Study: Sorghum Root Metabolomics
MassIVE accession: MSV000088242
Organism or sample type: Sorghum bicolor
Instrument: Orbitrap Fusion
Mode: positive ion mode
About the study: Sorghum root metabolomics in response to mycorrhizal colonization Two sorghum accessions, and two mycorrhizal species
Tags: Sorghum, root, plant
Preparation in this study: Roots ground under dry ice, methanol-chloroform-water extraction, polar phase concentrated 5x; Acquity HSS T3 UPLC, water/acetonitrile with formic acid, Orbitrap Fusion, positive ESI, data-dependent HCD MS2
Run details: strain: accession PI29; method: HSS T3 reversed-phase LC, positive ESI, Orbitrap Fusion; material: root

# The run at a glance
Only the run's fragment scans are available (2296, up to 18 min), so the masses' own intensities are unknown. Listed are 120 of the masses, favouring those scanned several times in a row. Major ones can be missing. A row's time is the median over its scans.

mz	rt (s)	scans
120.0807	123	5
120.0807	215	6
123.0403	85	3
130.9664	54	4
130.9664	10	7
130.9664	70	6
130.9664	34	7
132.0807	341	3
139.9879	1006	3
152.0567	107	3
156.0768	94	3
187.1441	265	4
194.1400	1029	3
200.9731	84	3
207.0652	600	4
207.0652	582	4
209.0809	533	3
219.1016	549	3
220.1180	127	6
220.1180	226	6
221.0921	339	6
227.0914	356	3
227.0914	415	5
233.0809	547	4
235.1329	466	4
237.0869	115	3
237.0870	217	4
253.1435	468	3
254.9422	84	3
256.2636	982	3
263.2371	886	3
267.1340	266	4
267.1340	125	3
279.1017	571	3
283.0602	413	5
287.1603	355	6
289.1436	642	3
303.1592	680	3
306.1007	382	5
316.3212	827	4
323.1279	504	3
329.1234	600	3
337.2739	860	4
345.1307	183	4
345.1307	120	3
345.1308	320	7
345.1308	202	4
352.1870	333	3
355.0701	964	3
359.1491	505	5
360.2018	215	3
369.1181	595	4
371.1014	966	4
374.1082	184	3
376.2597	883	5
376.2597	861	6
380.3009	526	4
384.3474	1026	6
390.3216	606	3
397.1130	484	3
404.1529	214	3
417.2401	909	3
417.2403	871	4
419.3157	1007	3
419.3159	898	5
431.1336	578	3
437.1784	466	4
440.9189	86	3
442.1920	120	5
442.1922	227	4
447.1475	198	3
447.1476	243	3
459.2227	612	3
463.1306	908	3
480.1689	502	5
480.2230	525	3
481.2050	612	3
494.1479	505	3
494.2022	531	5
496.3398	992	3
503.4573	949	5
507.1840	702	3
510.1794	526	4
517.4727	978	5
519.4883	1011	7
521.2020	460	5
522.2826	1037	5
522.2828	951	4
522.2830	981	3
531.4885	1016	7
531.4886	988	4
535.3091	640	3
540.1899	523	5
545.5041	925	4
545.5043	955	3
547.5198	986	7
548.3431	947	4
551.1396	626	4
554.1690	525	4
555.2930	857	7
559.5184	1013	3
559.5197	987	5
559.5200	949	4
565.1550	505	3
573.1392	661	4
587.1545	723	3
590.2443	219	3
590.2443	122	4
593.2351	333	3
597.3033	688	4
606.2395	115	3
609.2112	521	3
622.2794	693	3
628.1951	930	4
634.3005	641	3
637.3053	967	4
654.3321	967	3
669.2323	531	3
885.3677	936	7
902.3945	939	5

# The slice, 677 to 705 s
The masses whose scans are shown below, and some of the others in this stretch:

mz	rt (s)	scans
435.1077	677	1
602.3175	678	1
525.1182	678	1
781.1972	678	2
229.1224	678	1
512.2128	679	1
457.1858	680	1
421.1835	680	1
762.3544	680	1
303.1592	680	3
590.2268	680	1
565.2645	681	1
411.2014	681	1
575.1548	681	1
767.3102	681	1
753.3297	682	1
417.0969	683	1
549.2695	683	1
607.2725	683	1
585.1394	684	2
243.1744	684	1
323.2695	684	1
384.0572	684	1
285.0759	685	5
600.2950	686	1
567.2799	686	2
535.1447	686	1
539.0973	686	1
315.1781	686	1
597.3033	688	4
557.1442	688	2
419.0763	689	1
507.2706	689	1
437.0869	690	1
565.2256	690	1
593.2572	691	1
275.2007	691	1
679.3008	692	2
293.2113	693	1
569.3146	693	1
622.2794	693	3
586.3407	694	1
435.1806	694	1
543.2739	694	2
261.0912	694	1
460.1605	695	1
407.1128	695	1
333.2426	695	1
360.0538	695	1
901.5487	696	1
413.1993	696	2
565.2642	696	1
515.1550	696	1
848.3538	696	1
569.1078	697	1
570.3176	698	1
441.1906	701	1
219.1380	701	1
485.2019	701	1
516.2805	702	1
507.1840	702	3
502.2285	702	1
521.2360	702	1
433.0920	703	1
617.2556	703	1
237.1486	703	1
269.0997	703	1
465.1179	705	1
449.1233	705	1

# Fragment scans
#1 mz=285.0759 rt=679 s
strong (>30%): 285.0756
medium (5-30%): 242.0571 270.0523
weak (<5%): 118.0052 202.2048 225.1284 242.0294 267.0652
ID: Tentatively Acacetin, COc1ccc(-c2cc(=O)c3c(O)cc(O)cc3o2)cc1 or a related isomer (C16H12O5, [M+H]+). Estimated probability 0.53.
Structure candidates for C16H12O5 [M+H]+, most likely first:
- Acacetin, COc1ccc(-c2cc(=O)c3c(O)cc(O)cc3o2)cc1: 0.21
- Genkwanin, COc1cc(O)c2c(=O)cc(-c3ccc(O)cc3)oc2c1: 0.08
- none of these: 0.71
Fragment ions:
- 242.0571: C14H10O4+•
- 270.0523: C15H10O5+•
- 285.0756: C16H13O5+ (precursor)

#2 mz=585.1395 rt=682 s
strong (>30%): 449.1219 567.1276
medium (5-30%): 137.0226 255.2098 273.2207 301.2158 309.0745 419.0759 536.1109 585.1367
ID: Ion formula probably C32H25O11+. Estimated probability 0.68.
Fragment ions:
- 137.0226: C7H5O3+
- 309.0745: C18H13O5+
- 419.0759: C23H15O8+
- 449.1219: C25H21O8+
- 567.1276: C32H23O10+
- 585.1367: C32H25O11+ (precursor)

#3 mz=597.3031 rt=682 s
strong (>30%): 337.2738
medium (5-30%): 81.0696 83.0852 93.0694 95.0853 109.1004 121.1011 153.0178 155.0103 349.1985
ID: Ion formula C27H50O12P+; adduct and structure open.

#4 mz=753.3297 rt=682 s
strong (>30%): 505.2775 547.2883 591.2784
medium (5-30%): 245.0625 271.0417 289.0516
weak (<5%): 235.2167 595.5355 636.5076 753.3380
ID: Likely formula C35H54O16 ([M+Na]+, ion C35H54NaO16+). Estimated probability 0.93.
Fragment ions:
- 245.0625: C8H14NaO7+
- 271.0417: C9H12NaO8+
- 289.0516: C9H14NaO9+
- 505.2775: C28H41O8+
- 547.2883: C30H43O9+
- 591.2784: C31H43O11+

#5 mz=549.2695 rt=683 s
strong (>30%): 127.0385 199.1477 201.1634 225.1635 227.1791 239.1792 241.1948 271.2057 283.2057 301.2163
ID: Ion formula C29H41O10+; adduct and structure open. Estimated probability 0.97.
Fragment ions:
- 127.0385: C6H7O3+
- 199.1477: C15H19+
- 201.1634: C15H21+
- 225.1635: C17H21+
- 227.1791: C17H23+
- 239.1792: C18H23+
- 241.1948: C18H25+
- 271.2057: C19H27O+

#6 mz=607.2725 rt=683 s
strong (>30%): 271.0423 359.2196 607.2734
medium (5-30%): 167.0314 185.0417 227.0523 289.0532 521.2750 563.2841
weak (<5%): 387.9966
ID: Ion formula C29H44NaO12+; adduct and structure open. Estimated probability 0.99. Class: Prenol lipids.
Fragment ions:
- 167.0314: C6H8NaO4+
- 185.0417: C6H10NaO5+
- 227.0523: C8H12NaO6+
- 271.0423: C9H12NaO8+
- 359.2196: C22H31O4+
- 607.2734: C29H44NaO12+ (precursor)

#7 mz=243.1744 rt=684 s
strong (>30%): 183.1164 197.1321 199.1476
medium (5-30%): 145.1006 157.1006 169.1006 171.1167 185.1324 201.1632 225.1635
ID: Ion formula C17H23O+; adduct and structure open. Estimated probability 1.00.
Fragment ions:
- 145.1006: C11H13+
- 157.1006: C12H13+
- 169.1006: C13H13+
- 171.1167: C13H15+
- 183.1164: C14H15+
- 185.1324: C14H17+
- 197.1321: C15H17+
- 199.1476: C15H19+
- 201.1632: C15H21+
- 225.1635: C17H21+

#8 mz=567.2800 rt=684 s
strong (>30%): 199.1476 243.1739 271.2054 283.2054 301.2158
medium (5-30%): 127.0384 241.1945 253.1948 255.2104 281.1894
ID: Ion formula C29H43O11+; adduct and structure open. Estimated probability 0.96.
Fragment ions:
- 127.0384: C6H7O3+
- 199.1476: C15H19+
- 241.1945: C18H25+
- 243.1739: C17H23O+
- 253.1948: C19H25+
- 255.2104: C19H27+
- 271.2054: C19H27O+
- 281.1894: C20H25O+
- 283.2054: C20H27O+
- 301.2158: C20H29O2+

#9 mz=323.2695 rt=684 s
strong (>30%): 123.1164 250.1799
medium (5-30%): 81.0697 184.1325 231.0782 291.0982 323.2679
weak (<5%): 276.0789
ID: Likely formula C19H34N2O2 ([M+H]+, ion C19H35N2O2+). Estimated probability 0.95.
Structure candidates for C19H34N2O2 [M+H]+, most likely first:
- CCC(C)Cc1c(C)c(O)n(C2CC(C)(C)NC(C)(C)C2)c1O: 0.26
- CCCCCCC1CC(=O)N(C2CC(C)(C)NC(C)(C)C2)C1=O (in silico): 0.13
- CCC(C)C1C(=O)N(C2CC(C)(C)NC(C)(C)C2)C(=O)C1(C)C: 0.04
- none of these: 0.57
Fragment ions:
- 81.0697: C6H9+
- 123.1164: C9H15+
- 184.1325: C10H18NO2+
- 250.1799: C15H24NO2+
- 323.2679: C19H35N2O2+ (precursor)

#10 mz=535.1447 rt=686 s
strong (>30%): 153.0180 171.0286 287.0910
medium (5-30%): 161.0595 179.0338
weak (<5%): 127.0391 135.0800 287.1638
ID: Ion formula C25H27O13+; adduct and structure open. Estimated probability 1.00. Class: Flavonoids.
Fragment ions:
- 135.0800: C9H11O+
- 153.0180: C7H5O4+
- 161.0595: C10H9O2+
- 171.0286: C7H7O5+
- 179.0338: C9H7O4+
- 287.0910: C16H15O5+

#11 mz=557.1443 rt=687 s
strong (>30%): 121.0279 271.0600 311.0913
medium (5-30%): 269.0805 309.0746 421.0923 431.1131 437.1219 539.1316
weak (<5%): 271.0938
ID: Likely formula C31H24O10 ([M+H]+, ion C31H25O10+). Estimated probability 0.76.
Fragment ions:
- 121.0279: C7H5O2+
- 269.0805: C16H13O4+
- 271.0600: C15H11O5+
- 309.0746: C18H13O5+
- 311.0913: C18H15O5+
- 437.1219: C24H21O8+
- 539.1316: C31H23O9+

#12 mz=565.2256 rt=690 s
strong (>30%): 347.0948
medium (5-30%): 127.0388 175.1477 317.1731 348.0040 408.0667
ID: Ion formula probably C26H38NaO12+.

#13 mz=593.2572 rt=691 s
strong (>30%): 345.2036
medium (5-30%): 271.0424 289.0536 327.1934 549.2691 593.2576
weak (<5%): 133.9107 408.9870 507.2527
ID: Likely formula C28H42O12 ([M+Na]+, ion C28H42NaO12+).

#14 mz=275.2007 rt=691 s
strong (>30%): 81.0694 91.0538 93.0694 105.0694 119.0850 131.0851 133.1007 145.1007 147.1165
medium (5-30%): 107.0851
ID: Ion formula C18H27O2+; adduct and structure open. Estimated probability 1.00. Class: Fatty Acyls.
Fragment ions:
- 81.0694: C6H9+
- 91.0538: C7H7+
- 93.0694: C7H9+
- 105.0694: C8H9+
- 107.0851: C8H11+
- 119.0850: C9H11+
- 131.0851: C10H11+
- 133.1007: C10H13+
- 145.1007: C11H13+
- 147.1165: C11H15+

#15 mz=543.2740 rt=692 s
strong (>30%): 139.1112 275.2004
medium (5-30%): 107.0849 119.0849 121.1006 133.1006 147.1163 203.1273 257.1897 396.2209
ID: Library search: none. Formula: undetermined. Small ions: 147.1163 C11H15+, 139.1112 C9H15O+, 133.1006 C10H13+, 121.1006 C9H13+, 119.0849 C9H11+, 107.0849 C8H11+.

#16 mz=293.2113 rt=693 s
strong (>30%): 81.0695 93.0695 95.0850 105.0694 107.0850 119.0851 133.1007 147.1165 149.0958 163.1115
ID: Ion formula C18H29O3+; adduct and structure open. Estimated probability 1.00. Class: Fatty Acyls.
Fragment ions:
- 81.0695: C6H9+
- 93.0695: C7H9+
- 95.0850: C7H11+
- 105.0694: C8H9+
- 107.0850: C8H11+
- 119.0851: C9H11+
- 133.1007: C10H13+
- 147.1165: C11H15+
- 149.0958: C10H13O+
- 163.1115: C11H15O+

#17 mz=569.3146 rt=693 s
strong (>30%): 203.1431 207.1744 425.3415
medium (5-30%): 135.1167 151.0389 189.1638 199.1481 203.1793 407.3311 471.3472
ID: Likely formula C30H48O8S ([M+H]+, ion C30H49O8S+).

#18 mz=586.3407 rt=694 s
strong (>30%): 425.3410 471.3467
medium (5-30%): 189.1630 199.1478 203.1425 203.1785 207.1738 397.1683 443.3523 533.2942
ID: Comes out with scan 17, and the two masses fit one molecule, C30H48O8S, as [M+H]+ there and [M+NH4]+ here. The ion is then C30H52NO8S+.
Fragment ions:
- 189.1630: C14H21+
- 199.1478: C15H19+
- 203.1425: C14H19O+
- 203.1785: C15H23+
- 207.1738: C14H23O+
- 425.3410: C29H45O2+

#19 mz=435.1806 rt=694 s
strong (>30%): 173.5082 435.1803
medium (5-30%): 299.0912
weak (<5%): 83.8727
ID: Ion formula C21H32NaO6S+; adduct and structure open. Another ion of the same compound would help confirm this.

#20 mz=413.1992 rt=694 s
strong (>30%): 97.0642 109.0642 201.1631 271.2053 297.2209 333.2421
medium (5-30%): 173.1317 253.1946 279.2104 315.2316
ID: Likely formula C21H32O6S ([M+H]+, ion C21H33O6S+). Estimated probability 0.99. Class: Steroids and steroid derivatives.
Fragment ions:
- 97.0642: C6H9O+
- 109.0642: C7H9O+
- 173.1317: C13H17+
- 201.1631: C15H21+
- 253.1946: C19H25+
- 271.2053: C19H27O+
- 315.2316: C21H31O2+
- 333.2421: C21H33O3+

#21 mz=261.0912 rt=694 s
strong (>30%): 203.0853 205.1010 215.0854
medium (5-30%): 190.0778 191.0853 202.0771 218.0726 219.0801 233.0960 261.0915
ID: Likely formula C18H12O2 ([M+H]+, ion C18H13O2+). Estimated probability 0.93.
Fragment ions:
- 190.0778: C15H10+•
- 191.0853: C15H11+
- 203.0853: C16H11+
- 205.1010: C16H13+
- 215.0854: C17H11+
- 218.0726: C16H10O+•
- 219.0801: C16H11O+
- 233.0960: C17H13O+
- 261.0915: C18H13O2+ (precursor)

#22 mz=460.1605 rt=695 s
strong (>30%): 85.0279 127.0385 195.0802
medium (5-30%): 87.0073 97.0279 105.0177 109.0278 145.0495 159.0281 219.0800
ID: Precursor ion composition C23H26NO9+; no structure assigned.
Fragment ions:
- 85.0279: C4H5O2+
- 87.0073: C3H3O3+
- 97.0279: C5H5O2+
- 105.0177: C3H5O4+
- 109.0278: C6H5O2+
- 127.0385: C6H7O3+
- 145.0495: C6H9O4+
- 159.0281: C6H7O5+
- 195.0802: C14H11O+
- 219.0800: C16H11O+

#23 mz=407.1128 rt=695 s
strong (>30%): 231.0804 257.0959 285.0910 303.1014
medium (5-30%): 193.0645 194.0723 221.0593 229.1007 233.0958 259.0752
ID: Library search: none. Formula: undetermined. Neutral losses: C6H8O6 to 231.0804.

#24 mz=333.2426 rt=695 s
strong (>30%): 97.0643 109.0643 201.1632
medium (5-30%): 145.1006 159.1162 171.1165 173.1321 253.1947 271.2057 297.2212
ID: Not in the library, but it fragments like testosterone acetate (CC(=O)OC1CCC2C3CCC4=CC(=O)CCC4(C)C3CCC12C) offset by +2.0157 = +H2. Formula C21H32O3, [M+H]+. Likely change: two more hydrogens (a reduced form). Treat the relationship as a lead only.
Fragment ions:
- 97.0643: C6H9O+
- 109.0643: C7H9O+
- 145.1006: C11H13+
- 159.1162: C12H15+
- 171.1165: C13H15+
- 173.1321: C13H17+
- 201.1632: C15H21+
- 253.1947: C19H25+
- 271.2057: C19H27O+

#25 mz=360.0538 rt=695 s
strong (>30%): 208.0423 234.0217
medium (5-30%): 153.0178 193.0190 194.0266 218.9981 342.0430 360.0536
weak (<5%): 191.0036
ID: Likely formula C17H13NO6S ([M+H]+, ion C17H14NO6S+). Estimated probability 0.97.
Fragment ions:
- 153.0178: C7H5O4+
- 194.0266: C9H8NO2S+
- 208.0423: C10H10NO2S+
- 234.0217: C11H8NO3S+
- 360.0536: C17H14NO6S+ (precursor)

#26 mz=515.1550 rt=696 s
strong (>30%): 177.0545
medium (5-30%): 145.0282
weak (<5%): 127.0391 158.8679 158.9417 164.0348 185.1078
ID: Ion formula probably C26H27O11+. Estimated probability 0.90. Class: Cinnamic acids and derivatives.
Structure candidates for C26H28O12 [M+H-H2O]+, most likely first:
- COc1cc(C=CC(=O)OC2C(O)C(O)C(O)C(OC(=O)C=Cc3ccc(O)c(OC)c3)C2O)ccc1O: 0.09
- COc1cc(C=CC(=O)OC2C(O)C(O)C(OC(=O)C=Cc3ccc(O)c(OC)c3)C(O)C2O)ccc1O: 0.06
- none of these: 0.85
Fragment ions:
- 127.0391: C6H7O3+
- 145.0282: C9H5O2+
- 177.0545: C10H9O3+

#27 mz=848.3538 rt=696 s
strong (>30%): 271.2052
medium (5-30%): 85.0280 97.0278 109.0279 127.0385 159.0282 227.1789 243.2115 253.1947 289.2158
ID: Likely formula C38H54O20 ([M+NH4]+, ion C38H58NO20+). Estimated probability 0.78.
Fragment ions:
- 85.0280: C4H5O2+
- 97.0278: C5H5O2+
- 109.0279: C6H5O2+
- 127.0385: C6H7O3+
- 159.0282: C6H7O5+
- 227.1789: C17H23+
- 253.1947: C19H25+
- 271.2052: C19H27O+
- 289.2158: C19H29O2+

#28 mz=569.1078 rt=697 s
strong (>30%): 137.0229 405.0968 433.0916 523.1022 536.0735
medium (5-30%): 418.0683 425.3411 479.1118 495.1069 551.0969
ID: Likely formula C31H20O11 ([M+H]+, ion C31H21O11+). Estimated probability 0.93.
Fragment ions:
- 137.0229: C7H5O3+
- 433.0916: C24H17O8+
- 479.1118: C29H19O7+
- 495.1069: C29H19O8+
- 536.0735: C30H16O10+•
- 551.0969: C31H19O10+

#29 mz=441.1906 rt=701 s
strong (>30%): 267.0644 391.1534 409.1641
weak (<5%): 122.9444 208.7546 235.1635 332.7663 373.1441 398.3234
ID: Likely formula C25H28O7 ([M+H]+, ion C25H29O7+). Estimated probability 0.89.
Fragment ions:
- 267.0644: C16H11O4+
- 391.1534: C24H23O5+
- 409.1641: C24H25O6+

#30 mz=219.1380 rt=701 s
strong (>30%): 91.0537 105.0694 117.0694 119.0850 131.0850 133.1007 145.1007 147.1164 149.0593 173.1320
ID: Ion formula C14H19O2+; adduct and structure open. Estimated probability 1.00.
Fragment ions:
- 91.0537: C7H7+
- 105.0694: C8H9+
- 117.0694: C9H9+
- 119.0850: C9H11+
- 131.0850: C10H11+
- 133.1007: C10H13+
- 145.1007: C11H13+
- 147.1164: C11H15+
- 149.0593: C9H9O2+
- 173.1320: C13H17+

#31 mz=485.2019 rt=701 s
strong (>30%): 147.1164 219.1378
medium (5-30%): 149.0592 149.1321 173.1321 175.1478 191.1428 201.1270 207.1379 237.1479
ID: Ion formula C23H33O11+; adduct and structure open. Estimated probability 0.93.
Fragment ions:
- 147.1164: C11H15+
- 149.0592: C9H9O2+
- 149.1321: C11H17+
- 173.1321: C13H17+
- 175.1478: C13H19+
- 191.1428: C13H19O+
- 201.1270: C14H17O+
- 207.1379: C13H19O2+
- 219.1378: C14H19O2+
- 237.1479: C14H21O3+

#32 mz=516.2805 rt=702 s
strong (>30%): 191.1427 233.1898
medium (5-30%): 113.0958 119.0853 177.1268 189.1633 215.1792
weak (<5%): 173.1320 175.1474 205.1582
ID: Ion formula probably C25H42NO10+. Estimated probability 0.57.
Fragment ions:
- 113.0958: C7H13O+
- 119.0853: C9H11+
- 173.1320: C13H17+
- 175.1474: C13H19+
- 177.1268: C12H17O+
- 189.1633: C14H21+
- 191.1427: C13H19O+
- 205.1582: C14H21O+
- 215.1792: C16H23+
- 233.1898: C16H25O+

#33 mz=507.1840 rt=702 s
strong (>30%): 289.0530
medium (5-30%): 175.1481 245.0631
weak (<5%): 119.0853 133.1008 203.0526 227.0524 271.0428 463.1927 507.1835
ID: Ion formula probably C23H32NaO11+. Estimated probability 0.75.
Fragment ions:
- 175.1481: C13H19+
- 245.0631: C8H14NaO7+
- 289.0530: C9H14NaO9+
- 507.1835: C23H32NaO11+ (precursor)

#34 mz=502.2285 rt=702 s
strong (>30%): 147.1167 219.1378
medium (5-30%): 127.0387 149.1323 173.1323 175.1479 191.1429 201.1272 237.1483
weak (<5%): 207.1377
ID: Likely formula C23H32O11 ([M+NH4]+, ion C23H36NO11+). Estimated probability 0.98.
Fragment ions:
- 127.0387: C6H7O3+
- 147.1167: C11H15+
- 149.1323: C11H17+
- 173.1323: C13H17+
- 175.1479: C13H19+
- 191.1429: C13H19O+
- 201.1272: C14H17O+
- 207.1377: C13H19O2+
- 219.1378: C14H19O2+
- 237.1483: C14H21O3+

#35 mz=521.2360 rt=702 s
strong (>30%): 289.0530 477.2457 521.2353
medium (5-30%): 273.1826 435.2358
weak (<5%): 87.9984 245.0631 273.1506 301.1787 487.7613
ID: Likely formula C25H38O10 ([M+Na]+, ion C25H38NaO10+).

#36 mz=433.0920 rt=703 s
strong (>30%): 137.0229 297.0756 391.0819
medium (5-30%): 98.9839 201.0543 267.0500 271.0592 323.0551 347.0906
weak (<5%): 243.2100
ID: Likely formula C24H16O8 ([M+H]+, ion C24H17O8+). Estimated probability 0.86.
Fragment ions:
- 137.0229: C7H5O3+
- 201.0543: C12H9O3+
- 267.0500: C12H11O7+
- 271.0592: C15H11O5+
- 297.0756: C17H13O5+
- 347.0906: C21H15O5+

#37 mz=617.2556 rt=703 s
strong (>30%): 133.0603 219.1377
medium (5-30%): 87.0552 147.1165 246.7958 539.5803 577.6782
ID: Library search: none. Ranked ion formulas (unconfirmed): C27H41N2O14+ 0.24. Small ions: 147.1165 C11H15+, 87.0552 C3H7N2O+.

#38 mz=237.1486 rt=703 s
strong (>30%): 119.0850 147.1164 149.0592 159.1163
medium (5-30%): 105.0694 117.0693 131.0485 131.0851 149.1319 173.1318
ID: Likely formula C14H20O3 ([M+H]+, ion C14H21O3+). Estimated probability 0.91.
Fragment ions:
- 105.0694: C8H9+
- 117.0693: C9H9+
- 119.0850: C9H11+
- 131.0851: C10H11+
- 147.1164: C11H15+
- 149.0592: C9H9O2+
- 149.1319: C11H17+
- 159.1163: C12H15+
- 173.1318: C13H17+

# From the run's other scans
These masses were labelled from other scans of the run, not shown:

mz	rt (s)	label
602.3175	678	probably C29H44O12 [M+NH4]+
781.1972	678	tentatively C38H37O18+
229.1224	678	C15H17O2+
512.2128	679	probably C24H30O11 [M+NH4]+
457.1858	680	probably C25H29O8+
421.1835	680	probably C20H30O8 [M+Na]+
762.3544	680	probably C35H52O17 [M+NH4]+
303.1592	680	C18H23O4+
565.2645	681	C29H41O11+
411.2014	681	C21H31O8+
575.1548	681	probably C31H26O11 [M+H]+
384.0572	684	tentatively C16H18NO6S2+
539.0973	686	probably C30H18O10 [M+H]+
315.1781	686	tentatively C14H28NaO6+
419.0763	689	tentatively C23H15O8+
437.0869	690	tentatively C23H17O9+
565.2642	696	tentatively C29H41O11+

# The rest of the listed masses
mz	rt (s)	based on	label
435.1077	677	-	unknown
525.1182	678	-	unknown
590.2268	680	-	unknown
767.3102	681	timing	probably [M+Na]+ of the molecule that gives 762.3544 (C35H52O17)
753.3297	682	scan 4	probably C35H54O16 [M+Na]+
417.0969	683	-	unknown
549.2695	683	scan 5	C29H41O10+
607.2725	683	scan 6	C29H44NaO12+
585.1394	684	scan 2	tentatively C32H25O11+
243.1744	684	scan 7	C17H23O+
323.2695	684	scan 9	probably C19H34N2O2 [M+H]+
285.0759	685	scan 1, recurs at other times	tentatively Acacetin or an isomer, C16H12O5 [M+H]+ (perhaps background, or a peak's tail)
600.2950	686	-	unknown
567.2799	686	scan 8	C29H43O11+
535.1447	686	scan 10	C25H27O13+
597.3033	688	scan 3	probably C27H50O12P+
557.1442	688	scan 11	probably C31H24O10 [M+H]+
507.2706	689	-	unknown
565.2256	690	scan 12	tentatively C26H38NaO12+
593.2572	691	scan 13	probably C28H42O12 [M+Na]+
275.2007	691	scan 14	C18H27O2+
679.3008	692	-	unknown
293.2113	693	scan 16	C18H29O3+
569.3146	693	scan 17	probably C30H48O8S [M+H]+
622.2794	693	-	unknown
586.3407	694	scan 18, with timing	probably [M+NH4]+ of the molecule that gives 569.3146 (C30H48O8S)
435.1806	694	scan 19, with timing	probably [M+Na]+ of the molecule that gives 413.1993 (C21H32O6S)
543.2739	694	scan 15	unknown
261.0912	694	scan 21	probably C18H12O2 [M+H]+
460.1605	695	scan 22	C23H26NO9+
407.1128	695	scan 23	unknown
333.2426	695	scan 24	probably C21H32O3 [M+H]+
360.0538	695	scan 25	probably C17H13NO6S [M+H]+
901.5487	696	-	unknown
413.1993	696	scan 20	probably C21H32O6S [M+H]+
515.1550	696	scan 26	tentatively C26H27O11+
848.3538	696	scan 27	probably C38H54O20 [M+NH4]+
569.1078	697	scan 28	probably C31H20O11 [M+H]+
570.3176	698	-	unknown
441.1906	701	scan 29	probably C25H28O7 [M+H]+
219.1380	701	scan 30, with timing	probably [M+H-H2O]+ of the molecule that gives 237.1486 (C14H20O3)
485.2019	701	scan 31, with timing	probably [M+H]+ of the molecule that gives 502.2285 (C23H32O11)
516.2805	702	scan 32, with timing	probably [M+NH4]+ of the molecule that gives 521.2360 (C25H38O10)
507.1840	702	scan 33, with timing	probably [M+Na]+ of the molecule that gives 502.2285 (C23H32O11)
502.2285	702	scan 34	probably C23H32O11 [M+NH4]+
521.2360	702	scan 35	probably C25H38O10 [M+Na]+
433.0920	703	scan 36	probably C24H16O8 [M+H]+
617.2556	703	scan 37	unknown
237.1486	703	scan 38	probably C14H20O3 [M+H]+
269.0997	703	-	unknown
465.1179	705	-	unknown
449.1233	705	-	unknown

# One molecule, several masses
- At 680 s, 2 masses probably come from one molecule, C35H52O17: 762.3544 [M+NH4]+ and 767.3102 [M+Na]+.
- At 693 s, 2 masses probably come from one molecule, C30H48O8S: 569.3146 [M+H]+ and 586.3407 [M+NH4]+.
- At 696 s, 2 masses probably come from one molecule, C21H32O6S: 413.1993 [M+H]+ and 435.1806 [M+Na]+.
- At 702 s, 3 masses probably come from one molecule, C23H32O11: 502.2285 [M+NH4]+, 485.2019 [M+H]+ and 507.1840 [M+Na]+.
- At 702 s, 2 masses probably come from one molecule, C25H38O10: 521.2360 [M+Na]+ and 516.2805 [M+NH4]+.
- At 703 s, 2 masses probably come from one molecule, C14H20O3: 237.1486 [M+H]+ and 219.1380 [M+H-H2O]+.